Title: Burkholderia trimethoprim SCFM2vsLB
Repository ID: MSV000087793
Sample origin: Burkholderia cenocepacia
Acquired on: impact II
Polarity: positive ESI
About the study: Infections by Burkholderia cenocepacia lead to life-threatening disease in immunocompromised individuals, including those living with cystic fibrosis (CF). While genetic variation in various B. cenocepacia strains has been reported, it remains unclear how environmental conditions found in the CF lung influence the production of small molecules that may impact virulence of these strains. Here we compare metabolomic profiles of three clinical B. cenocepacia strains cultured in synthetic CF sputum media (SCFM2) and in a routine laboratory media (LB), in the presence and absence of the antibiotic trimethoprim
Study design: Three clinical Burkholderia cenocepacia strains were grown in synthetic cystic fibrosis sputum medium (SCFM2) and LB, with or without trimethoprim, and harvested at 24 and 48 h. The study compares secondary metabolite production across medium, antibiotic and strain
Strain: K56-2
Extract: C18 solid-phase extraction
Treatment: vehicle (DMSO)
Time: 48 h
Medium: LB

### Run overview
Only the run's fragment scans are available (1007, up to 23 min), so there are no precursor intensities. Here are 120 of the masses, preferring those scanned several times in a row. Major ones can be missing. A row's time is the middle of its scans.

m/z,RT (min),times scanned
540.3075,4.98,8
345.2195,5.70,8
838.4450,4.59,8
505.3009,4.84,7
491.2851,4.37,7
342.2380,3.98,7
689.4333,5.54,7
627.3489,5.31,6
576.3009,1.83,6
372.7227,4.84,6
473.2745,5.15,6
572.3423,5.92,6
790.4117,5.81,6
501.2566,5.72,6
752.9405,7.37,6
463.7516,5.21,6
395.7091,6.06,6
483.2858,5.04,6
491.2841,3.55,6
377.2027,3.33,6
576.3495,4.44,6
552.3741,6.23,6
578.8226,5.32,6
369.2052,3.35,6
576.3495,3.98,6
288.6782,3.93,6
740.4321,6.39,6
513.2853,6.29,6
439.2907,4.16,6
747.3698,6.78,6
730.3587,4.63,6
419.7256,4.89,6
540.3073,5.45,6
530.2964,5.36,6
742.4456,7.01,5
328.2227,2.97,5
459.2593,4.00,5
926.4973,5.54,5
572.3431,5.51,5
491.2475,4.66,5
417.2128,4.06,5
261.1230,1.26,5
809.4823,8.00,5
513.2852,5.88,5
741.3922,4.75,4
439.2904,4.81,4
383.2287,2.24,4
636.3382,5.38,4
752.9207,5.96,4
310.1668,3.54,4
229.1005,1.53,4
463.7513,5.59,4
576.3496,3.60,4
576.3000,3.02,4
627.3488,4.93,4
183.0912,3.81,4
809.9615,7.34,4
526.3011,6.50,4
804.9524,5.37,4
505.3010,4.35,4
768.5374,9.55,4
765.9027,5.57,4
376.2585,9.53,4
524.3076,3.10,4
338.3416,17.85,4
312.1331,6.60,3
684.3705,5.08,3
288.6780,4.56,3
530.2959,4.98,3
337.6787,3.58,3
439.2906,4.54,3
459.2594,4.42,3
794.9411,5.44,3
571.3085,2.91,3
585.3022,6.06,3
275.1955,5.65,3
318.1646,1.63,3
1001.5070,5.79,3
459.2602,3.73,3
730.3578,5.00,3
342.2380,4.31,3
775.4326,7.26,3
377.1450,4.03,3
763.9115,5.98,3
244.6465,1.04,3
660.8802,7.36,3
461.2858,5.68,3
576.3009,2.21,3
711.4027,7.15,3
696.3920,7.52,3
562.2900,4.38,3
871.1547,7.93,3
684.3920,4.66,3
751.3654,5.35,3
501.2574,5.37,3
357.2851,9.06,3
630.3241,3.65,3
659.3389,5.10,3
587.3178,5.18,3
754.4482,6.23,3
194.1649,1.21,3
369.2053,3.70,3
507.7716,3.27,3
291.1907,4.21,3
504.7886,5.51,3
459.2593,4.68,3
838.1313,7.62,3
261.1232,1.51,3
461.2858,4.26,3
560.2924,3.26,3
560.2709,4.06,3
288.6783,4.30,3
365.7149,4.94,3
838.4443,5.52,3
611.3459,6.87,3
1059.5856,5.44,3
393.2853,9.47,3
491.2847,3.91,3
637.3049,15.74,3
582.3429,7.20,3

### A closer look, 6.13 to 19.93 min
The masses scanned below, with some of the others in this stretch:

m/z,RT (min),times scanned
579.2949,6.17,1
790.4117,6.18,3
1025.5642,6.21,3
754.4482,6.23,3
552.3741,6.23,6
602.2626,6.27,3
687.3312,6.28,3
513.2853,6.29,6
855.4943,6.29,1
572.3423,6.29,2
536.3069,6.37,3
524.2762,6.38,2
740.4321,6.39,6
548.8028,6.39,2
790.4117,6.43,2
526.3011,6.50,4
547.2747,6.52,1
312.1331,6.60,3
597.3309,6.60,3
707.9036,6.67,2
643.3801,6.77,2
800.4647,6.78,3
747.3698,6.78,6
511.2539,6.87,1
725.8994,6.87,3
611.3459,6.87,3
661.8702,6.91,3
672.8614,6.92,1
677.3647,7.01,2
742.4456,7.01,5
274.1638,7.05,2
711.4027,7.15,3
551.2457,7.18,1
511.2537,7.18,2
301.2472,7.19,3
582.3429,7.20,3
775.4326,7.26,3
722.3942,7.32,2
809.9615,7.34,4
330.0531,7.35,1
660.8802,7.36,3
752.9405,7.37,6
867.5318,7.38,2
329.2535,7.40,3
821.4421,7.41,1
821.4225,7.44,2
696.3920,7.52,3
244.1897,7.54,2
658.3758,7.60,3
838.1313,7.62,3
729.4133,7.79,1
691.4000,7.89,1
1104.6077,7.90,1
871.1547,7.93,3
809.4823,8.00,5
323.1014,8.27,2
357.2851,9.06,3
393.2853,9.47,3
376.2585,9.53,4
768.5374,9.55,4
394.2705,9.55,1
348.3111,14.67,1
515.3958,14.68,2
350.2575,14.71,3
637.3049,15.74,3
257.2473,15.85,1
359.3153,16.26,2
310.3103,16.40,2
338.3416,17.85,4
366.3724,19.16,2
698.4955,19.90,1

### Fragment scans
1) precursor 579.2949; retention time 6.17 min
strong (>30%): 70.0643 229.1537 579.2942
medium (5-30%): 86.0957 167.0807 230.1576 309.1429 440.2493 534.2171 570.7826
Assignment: Low-mass fragments fit 86.0957 C5H12N+, 70.0643 C4H8N+. Possible markers: 70.0643 (proline immonium).

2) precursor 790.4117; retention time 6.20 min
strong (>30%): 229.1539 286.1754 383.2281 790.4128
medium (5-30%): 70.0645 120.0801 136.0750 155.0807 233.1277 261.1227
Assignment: [M+H]+ of C41H55N7O9; probably CCC(C)C(NC(=O)C1CCCN1C(=O)CNC(=O)C1CCCN1C(=O)C(Cc1ccccc1)NC(=O)C1CCCN1C(=O)C(N)Cc1ccc(O)cc1)C(=O)O or a near isomer.
Peak formulas, by exact mass: 70.0645: C4H8N+; 120.0801: C8H10N+; 136.0750: C8H10NO+; 155.0807: C7H11N2O2+; 229.1539: C11H21N2O3+; 233.1277: C13H17N2O2+; 261.1227: C14H17N2O3+; 790.4128: C41H56N7O9+ (precursor)

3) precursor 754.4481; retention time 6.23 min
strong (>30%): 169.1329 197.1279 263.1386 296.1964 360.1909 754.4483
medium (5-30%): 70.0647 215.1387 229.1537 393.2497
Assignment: Ion formula probably C39H60N7O8+.
Ranked candidates for C39H59N7O8 [M+H]+: CC(C)C(NC(=O)C1CCCN1)C(=O)NC(C(=O)NC(C(=O)N1CCCC1C(=O)N1CCCC1C(=O)NC(Cc1ccccc1)C(=O)O)C(C)C)C(C)C (in silico): 7%; CC(C)C(N)C(=O)N1CCCC1C(=O)NC(C(=O)NC(C(=O)N1CCCC1C(=O)N1CCCC1C(=O)NC(Cc1ccccc1)C(=O)O)C(C)C)C(C)C (in silico): 3%; other: 90%
Peak formulas, by exact mass: 70.0647: C4H8N+; 169.1329: C9H17N2O+; 197.1279: C10H17N2O2+; 215.1387: C10H19N2O3+; 229.1537: C11H21N2O3+; 263.1386: C14H19N2O3+; 296.1964: C15H26N3O3+; 754.4483: C39H60N7O8+ (precursor)

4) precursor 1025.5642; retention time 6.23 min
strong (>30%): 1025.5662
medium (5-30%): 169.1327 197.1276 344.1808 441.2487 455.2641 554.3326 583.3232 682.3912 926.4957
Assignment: Ion formula probably C50H77N10O13+.
Peak formulas, by exact mass: 169.1327: C9H17N2O+; 1025.5662: C50H77N10O13+ (precursor)

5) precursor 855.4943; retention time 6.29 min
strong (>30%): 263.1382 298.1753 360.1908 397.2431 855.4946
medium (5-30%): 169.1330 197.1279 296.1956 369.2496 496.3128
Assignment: [M+H]+ of C43H66N8O10; a weak lead is CC(C)C(NC(=O)C(NC(=O)C1CCCN1C(=O)C(N)C(C)O)C(C)C)C(=O)NC(C(=O)N1CCCC1C(=O)N1CCCC1C(=O)NC(Cc1ccccc1)C(=O)O)C(C)C or something close to it. Likely class: Polypeptides.
Peak formulas, by exact mass: 169.1330: C9H17N2O+; 197.1279: C10H17N2O2+; 855.4946: C43H67N8O10+ (precursor)

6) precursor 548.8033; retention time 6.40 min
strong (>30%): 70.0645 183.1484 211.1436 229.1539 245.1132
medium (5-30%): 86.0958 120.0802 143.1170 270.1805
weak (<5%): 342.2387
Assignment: Low-mass fragments fit 86.0958 C5H12N+, 70.0645 C4H8N+. Possible markers: 70.0645 (proline immonium).

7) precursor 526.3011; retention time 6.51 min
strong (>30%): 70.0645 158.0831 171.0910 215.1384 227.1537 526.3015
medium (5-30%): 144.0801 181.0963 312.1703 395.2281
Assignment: Ion formula probably C28H40N5O5+.
Ranked candidates for C28H39N5O5 [M+H]+: CC(C)CC1NC(C(=O)NCC(=O)N2CCCC2C(=O)NC(C(=O)O)C(C)C)Cc2c[nH]c3cccc1c23 (in silico): 11%; other: 89%
Peak formulas, by exact mass: 70.0645: C4H8N+; 144.0801: C10H10N+; 171.0910: C11H11N2+; 181.0963: C9H13N2O2+; 215.1384: C10H19N2O3+; 227.1537: C15H19N2+; 312.1703: C18H22N3O2+; 526.3015: C28H40N5O5+ (precursor)

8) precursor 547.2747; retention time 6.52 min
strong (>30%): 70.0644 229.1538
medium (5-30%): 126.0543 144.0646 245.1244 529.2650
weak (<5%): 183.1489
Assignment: Low-mass fragments fit 70.0644 C4H8N+. Possible markers: 70.0644 (proline immonium). Candidate ion formulas, none certain: C27H39N4O8+ 0.22; C25H44N2O9P+ 0.12.

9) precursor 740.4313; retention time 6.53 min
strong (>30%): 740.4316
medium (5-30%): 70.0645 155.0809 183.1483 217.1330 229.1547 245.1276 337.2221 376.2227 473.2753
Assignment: C38H58N7O8+; most likely C38H57N7O8 as [M+H]+. No structure assigned. Likely class: Polypeptides.
Peak formulas, by exact mass: 70.0645: C4H8N+; 155.0809: C7H11N2O2+; 183.1483: C10H19N2O+; 217.1330: C13H17N2O+; 229.1547: C11H21N2O3+; 245.1276: C14H17N2O2+; 740.4316: C38H58N7O8+ (precursor)

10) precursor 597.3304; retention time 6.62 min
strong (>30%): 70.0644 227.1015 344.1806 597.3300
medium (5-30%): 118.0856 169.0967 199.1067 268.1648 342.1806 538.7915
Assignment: Low-mass fragments fit 118.0856 C5H12NO2+, 70.0644 C4H8N+. Possible markers: 70.0644 (proline immonium).

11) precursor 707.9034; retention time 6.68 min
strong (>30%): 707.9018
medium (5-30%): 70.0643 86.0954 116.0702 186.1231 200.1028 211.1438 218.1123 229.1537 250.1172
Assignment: Low-mass fragments fit 116.0702 C5H10NO2+, 86.0954 C5H12N+, 70.0643 C4H8N+. Possible markers: 86.0954 (leucine or isoleucine immonium), 70.0643 (proline immonium).

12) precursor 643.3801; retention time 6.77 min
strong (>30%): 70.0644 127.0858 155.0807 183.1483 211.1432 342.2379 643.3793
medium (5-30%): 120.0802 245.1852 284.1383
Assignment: C33H51N6O7+; most likely C33H50N6O7 as [M+H]+. No structure assigned. Likely class: Polypeptides.
Ranked candidates for C33H50N6O7 [M+H]+: CCC(C)C(NC(=O)C(NC(=O)C1CCCN1C(=O)C(Cc1ccccc1)NC(=O)C1CCCN1C(=O)CN)C(C)CC)C(=O)O: 20%; CCC(C)C(NC(=O)C1CCCN1C(=O)C(Cc1ccccc1)NC(=O)C1CCCN1C(=O)CN)C(=O)NC(CC(C)C)C(=O)O: 8%; other: 72%
Peak formulas, by exact mass: 70.0644: C4H8N+; 120.0802: C8H10N+; 127.0858: C6H11N2O+; 155.0807: C7H11N2O2+; 183.1483: C10H19N2O+; 211.1432: C11H19N2O2+; 245.1852: C12H25N2O3+; 284.1383: C16H18N3O2+; 643.3793: C33H51N6O7+ (precursor)

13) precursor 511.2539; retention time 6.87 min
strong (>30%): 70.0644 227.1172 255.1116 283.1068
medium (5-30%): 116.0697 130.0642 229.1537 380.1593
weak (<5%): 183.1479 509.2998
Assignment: C27H35N4O6+; most likely C27H34N4O6 as [M+H]+. No structure assigned. A better scan would help confirm this.
Peak formulas, by exact mass: 70.0644: C4H8N+; 116.0697: C5H10NO2+; 130.0642: C9H8N+; 183.1479: C10H19N2O+; 227.1172: C14H15N2O+; 229.1537: C11H21N2O3+; 255.1116: C15H15N2O2+; 283.1068: C16H15N2O3+

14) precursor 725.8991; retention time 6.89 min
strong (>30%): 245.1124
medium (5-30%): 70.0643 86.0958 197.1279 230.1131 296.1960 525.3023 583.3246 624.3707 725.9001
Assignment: Low-mass fragments fit 86.0958 C5H12N+, 70.0643 C4H8N+.

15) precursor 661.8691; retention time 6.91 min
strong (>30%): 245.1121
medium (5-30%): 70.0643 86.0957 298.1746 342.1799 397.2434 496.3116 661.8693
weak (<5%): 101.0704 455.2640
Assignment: Low-mass fragments fit 86.0957 C5H12N+, 70.0643 C4H8N+.

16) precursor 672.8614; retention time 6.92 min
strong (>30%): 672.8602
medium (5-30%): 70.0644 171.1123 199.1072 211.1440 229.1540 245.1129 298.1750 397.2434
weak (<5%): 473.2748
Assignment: Low-mass fragments fit 70.0644 C4H8N+. Possible markers: 70.0644 (proline immonium).

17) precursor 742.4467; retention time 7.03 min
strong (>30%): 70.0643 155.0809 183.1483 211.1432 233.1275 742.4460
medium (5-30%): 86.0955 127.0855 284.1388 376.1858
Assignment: C38H60N7O8+; most likely C38H59N7O8 as [M+H]+. No structure assigned.
Ranked candidates for C38H59N7O8 [M+H]+: CCC(C)C(NC(=O)C(NC(=O)C1CCCN1C(=O)C(Cc1ccccc1)NC(=O)C1CCCN1C(=O)CN)C(C)CC)C(=O)NC(C(=O)O)C(C)C: 27%; CCC(C)C(NC(=O)C1CCCN1C(=O)C(Cc1ccccc1)NC(=O)C1CCCN1C(=O)CN)C(=O)NC(CC(C)C)C(=O)NC(C(=O)O)C(C)C: 10%; other: 63%
Peak formulas, by exact mass: 70.0643: C4H8N+; 86.0955: C5H12N+; 127.0855: C6H11N2O+; 155.0809: C7H11N2O2+; 183.1483: C10H19N2O+; 211.1432: C11H19N2O2+; 233.1275: C13H17N2O2+; 284.1388: C16H18N3O2+; 742.4460: C38H60N7O8+ (precursor)

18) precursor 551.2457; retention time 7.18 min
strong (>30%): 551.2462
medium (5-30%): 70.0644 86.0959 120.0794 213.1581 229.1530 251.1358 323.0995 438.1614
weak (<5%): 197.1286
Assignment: Low-mass fragments fit 86.0959 C5H12N+, 70.0644 C4H8N+. Possible markers: 86.0959 (leucine or isoleucine immonium), 70.0644 (proline immonium).

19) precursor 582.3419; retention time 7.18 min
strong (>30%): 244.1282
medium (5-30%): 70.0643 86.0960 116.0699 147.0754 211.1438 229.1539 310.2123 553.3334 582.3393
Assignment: Low-mass fragments fit 116.0699 C5H10NO2+, 86.0960 C5H12N+, 70.0643 C4H8N+. Possible markers: 70.0643 (proline immonium).

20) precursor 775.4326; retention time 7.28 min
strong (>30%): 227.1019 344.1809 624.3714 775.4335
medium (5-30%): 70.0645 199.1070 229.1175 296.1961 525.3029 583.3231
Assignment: Ion formula probably C40H60N6NaO8+. This ion alone may not settle the call.
Peak formulas, by exact mass: 70.0645: C4H8N+; 775.4335: C40H60N6NaO8+ (precursor)

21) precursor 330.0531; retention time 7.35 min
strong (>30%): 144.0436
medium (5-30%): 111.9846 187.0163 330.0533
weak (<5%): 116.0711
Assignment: Likely Indolokine A3, O=C(O)CNC(=O)c1csc(C(=O)c2c[nH]c3ccccc23)n1 (C15H11N3O4S, [M+H]+). Likely class: Carboxylic acids and derivatives.
Ranked candidates for C15H11N3O4S [M+H]+: Indolokine A3, O=C(O)CNC(=O)c1csc(C(=O)c2c[nH]c3ccccc23)n1: 74%; other: 26%
Peak formulas, by exact mass: 111.9846: C4H2NOS+; 144.0436: C9H6NO+ (piece *C(=O)c1c[nH]c2ccccc12); 330.0533: C15H12N3O4S+ (precursor)

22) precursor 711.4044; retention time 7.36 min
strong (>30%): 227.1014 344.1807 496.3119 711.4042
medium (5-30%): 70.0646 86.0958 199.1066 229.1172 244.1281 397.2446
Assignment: Low-mass fragments fit 86.0958 C5H12N+, 70.0646 C4H8N+. Possible markers: 70.0646 (proline immonium).

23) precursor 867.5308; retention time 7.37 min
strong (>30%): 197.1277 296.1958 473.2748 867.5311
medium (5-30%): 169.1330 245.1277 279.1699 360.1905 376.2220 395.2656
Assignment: Ion formula probably C45H71N8O9+.
Peak formulas, by exact mass: 169.1330: C9H17N2O+; 197.1277: C10H17N2O2+; 296.1958: C15H26N3O3+; 867.5311: C45H71N8O9+ (precursor)

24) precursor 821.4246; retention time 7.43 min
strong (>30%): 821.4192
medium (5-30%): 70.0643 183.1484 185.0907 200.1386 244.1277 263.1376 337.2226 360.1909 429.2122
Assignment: Low-mass fragments fit 70.0643 C4H8N+. Possible markers: 70.0643 (proline immonium).

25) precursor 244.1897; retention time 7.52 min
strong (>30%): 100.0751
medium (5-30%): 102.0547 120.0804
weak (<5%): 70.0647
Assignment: C13H26NO3+; most likely C13H25NO3 as [M+H]+. No structure assigned.
Peak formulas, by exact mass: 100.0751: C5H10NO+; 102.0547: C4H8NO2+; 120.0804: C8H10N+

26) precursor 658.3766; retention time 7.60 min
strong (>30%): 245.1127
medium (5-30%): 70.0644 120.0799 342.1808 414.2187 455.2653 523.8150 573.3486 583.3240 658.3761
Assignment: Low-mass fragments fit 70.0644 C4H8N+. Possible markers: 70.0644 (proline immonium).

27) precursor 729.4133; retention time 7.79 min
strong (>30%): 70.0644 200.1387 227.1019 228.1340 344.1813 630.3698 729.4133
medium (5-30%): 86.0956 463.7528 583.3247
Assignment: Low-mass fragments fit 86.0956 C5H12N+, 70.0644 C4H8N+. Possible markers: 86.0956 (leucine or isoleucine immonium), 70.0644 (proline immonium).

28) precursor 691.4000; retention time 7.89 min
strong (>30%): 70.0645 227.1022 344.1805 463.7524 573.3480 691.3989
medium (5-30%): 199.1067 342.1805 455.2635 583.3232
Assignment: Low-mass fragments fit 70.0645 C4H8N+. Possible markers: 70.0645 (proline immonium).

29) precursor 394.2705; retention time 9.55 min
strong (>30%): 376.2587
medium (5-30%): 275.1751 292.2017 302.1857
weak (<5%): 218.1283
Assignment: C21H36N3O4+; most likely C21H35N3O4 as [M+H]+. No structure assigned.
Ranked candidates for C21H35N3O4 [M+H]+: CC(C)(C)C(=O)NCC1OC(Cc2cc(CN3CCCCC3)on2)CCC1O (in silico): 10%; other: 90%
Peak formulas, by exact mass: 275.1751: C16H23N2O2+; 292.2017: C16H26N3O2+; 376.2587: C21H34N3O3+

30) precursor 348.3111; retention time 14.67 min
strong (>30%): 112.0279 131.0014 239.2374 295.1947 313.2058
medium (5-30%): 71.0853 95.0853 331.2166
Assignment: The ion is C19H42NO4+. Some main peaks are unassigned, so the spectrum may be mixed.

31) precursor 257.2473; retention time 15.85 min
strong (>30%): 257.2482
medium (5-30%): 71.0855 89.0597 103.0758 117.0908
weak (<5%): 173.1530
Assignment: [M+H]+ of C16H32O2; a weak lead is Ethyl myristate, CCCCCCCCCCCCCC(=O)OCC or something close to it.
Ranked candidates for C16H32O2 [M+H]+: Ethyl myristate, CCCCCCCCCCCCCC(=O)OCC: 36%; Palmitic acid, CCCCCCCCCCCCCCCC(=O)O: 6%; other: 58%
Peak formulas, by exact mass: 71.0855: C5H11+; 103.0758: C5H11O2+; 117.0908: C6H13O2+; 173.1530: C10H21O2+; 257.2482: C16H33O2+ (precursor)

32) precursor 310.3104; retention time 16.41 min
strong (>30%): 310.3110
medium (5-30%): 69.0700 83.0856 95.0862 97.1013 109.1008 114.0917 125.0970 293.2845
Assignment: C20H40NO+; most likely C20H39NO as [M+H]+. No structure assigned.
Peak formulas, by exact mass: 69.0700: C5H9+; 83.0856: C6H11+; 95.0862: C7H11+; 97.1013: C7H13+; 109.1008: C8H13+; 114.0917: C6H12NO+; 125.0970: C8H13O+; 293.2845: C20H37O+; 310.3110: C20H40NO+ (precursor)

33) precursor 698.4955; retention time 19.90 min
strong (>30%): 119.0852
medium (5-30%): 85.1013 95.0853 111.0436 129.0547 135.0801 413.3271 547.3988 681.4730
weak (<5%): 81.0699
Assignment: Ion formula probably C42H68NO7+.
Ranked candidates for C42H64O7 [M+NH4]+: CCCCCCCCCCCCCCCCCC(=O)OCC(O)C1OC(c2ccc(C)c(C)c2)OC2COC(c3ccc(C)c(C)c3)OC21: 33%; other: 67%
Peak formulas, by exact mass: 81.0699: C6H9+; 85.1013: C6H13+; 95.0853: C7H11+; 111.0436: C6H7O2+; 119.0852: C9H11+; 129.0547: C6H9O3+; 135.0801: C9H11O+; 413.3271: C24H45O5+; 547.3988: C33H55O6+; 681.4730: C42H65O7+

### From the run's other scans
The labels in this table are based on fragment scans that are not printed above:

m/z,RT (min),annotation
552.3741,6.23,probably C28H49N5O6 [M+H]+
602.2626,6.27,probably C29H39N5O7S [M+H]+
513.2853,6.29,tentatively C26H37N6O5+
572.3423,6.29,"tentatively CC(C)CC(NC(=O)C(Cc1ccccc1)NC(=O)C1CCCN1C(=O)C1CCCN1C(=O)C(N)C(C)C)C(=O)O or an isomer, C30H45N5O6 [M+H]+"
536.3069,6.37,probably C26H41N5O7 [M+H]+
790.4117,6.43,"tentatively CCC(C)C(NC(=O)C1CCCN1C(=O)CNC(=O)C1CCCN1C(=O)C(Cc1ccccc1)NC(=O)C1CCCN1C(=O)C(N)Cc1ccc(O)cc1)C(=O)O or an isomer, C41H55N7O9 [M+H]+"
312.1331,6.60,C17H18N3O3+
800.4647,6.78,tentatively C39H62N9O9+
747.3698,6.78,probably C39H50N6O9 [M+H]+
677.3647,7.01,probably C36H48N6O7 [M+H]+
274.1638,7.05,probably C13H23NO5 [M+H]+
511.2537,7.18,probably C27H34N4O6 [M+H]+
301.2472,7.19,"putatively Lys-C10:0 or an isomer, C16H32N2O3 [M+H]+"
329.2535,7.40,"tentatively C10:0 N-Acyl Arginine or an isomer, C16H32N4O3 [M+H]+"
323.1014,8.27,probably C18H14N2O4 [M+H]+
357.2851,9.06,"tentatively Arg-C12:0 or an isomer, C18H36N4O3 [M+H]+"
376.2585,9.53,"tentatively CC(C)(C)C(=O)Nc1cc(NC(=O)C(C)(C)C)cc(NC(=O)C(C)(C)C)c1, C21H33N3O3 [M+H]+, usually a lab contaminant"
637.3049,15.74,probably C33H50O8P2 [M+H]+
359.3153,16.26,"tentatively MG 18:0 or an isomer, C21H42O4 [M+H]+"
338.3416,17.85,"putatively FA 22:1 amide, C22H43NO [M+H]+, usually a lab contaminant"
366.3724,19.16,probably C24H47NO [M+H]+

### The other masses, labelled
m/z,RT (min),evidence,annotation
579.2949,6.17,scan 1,unassigned
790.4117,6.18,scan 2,"likely CCC(C)C(NC(=O)C1CCCN1C(=O)CNC(=O)C1CCCN1C(=O)C(Cc1ccccc1)NC(=O)C1CCCN1C(=O)C(N)Cc1ccc(O)cc1)C(=O)O or an isomer, C41H55N7O9 [M+H]+"
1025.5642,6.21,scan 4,tentatively C50H77N10O13+
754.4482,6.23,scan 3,tentatively C39H60N7O8+
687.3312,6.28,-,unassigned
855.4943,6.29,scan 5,"tentatively CC(C)C(NC(=O)C(NC(=O)C1CCCN1C(=O)C(N)C(C)O)C(C)C)C(=O)NC(C(=O)N1CCCC1C(=O)N1CCCC1C(=O)NC(Cc1ccccc1)C(=O)O)C(C)C or an isomer, C43H66N8O10 [M+H]+"
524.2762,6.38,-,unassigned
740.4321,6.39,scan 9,probably C38H57N7O8 [M+H]+
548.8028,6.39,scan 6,unassigned
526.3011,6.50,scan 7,tentatively C28H40N5O5+
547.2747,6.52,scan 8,unassigned
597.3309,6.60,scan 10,unassigned
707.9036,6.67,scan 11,unassigned
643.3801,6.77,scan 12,probably C33H50N6O7 [M+H]+
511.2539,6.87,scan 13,probably C27H34N4O6 [M+H]+
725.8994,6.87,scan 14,unassigned
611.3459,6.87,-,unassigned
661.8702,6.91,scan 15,unassigned
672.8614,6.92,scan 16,unassigned
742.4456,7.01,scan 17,probably C38H59N7O8 [M+H]+
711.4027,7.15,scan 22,unassigned
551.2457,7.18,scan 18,unassigned
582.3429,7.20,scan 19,unassigned
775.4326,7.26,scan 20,tentatively C40H60N6NaO8+
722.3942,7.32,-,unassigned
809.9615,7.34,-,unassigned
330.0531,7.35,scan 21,"likely Indolokine A3, C15H11N3O4S [M+H]+"
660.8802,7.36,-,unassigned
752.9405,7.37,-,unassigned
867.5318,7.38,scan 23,tentatively C45H71N8O9+
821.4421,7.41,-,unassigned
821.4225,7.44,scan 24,unassigned
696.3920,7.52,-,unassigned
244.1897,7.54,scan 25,probably C13H25NO3 [M+H]+
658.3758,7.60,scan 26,unassigned
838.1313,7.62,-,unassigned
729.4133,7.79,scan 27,unassigned
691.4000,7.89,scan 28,unassigned
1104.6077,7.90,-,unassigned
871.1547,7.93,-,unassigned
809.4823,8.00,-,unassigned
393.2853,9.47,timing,"probably [M+NH4]+ of the molecule that gives 376.2585 (C21H33N3O3), usually a lab contaminant"
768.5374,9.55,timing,"probably [2M+NH4]+ of the molecule that gives 376.2585 (C21H33N3O3), usually a lab contaminant"
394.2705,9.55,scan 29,probably C21H35N3O4 [M+H]+
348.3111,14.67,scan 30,probably C19H42NO4+ (the spectrum may be mixed)
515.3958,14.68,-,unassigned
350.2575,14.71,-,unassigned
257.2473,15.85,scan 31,"tentatively Ethyl myristate or an isomer, C16H32O2 [M+H]+"
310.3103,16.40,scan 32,probably C20H39NO [M+H]+
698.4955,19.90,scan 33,tentatively C42H68NO7+

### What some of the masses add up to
- At 9.53 min, 3 masses probably come from one molecule, tentatively CC(C)(C)C(=O)Nc1cc(NC(=O)C(C)(C)C)cc(NC(=O)C(C)(C)C)c1 (C21H33N3O3), usually a lab contaminant: 376.2585 [M+H]+, 393.2853 [M+NH4]+ and 768.5374 [2M+NH4]+.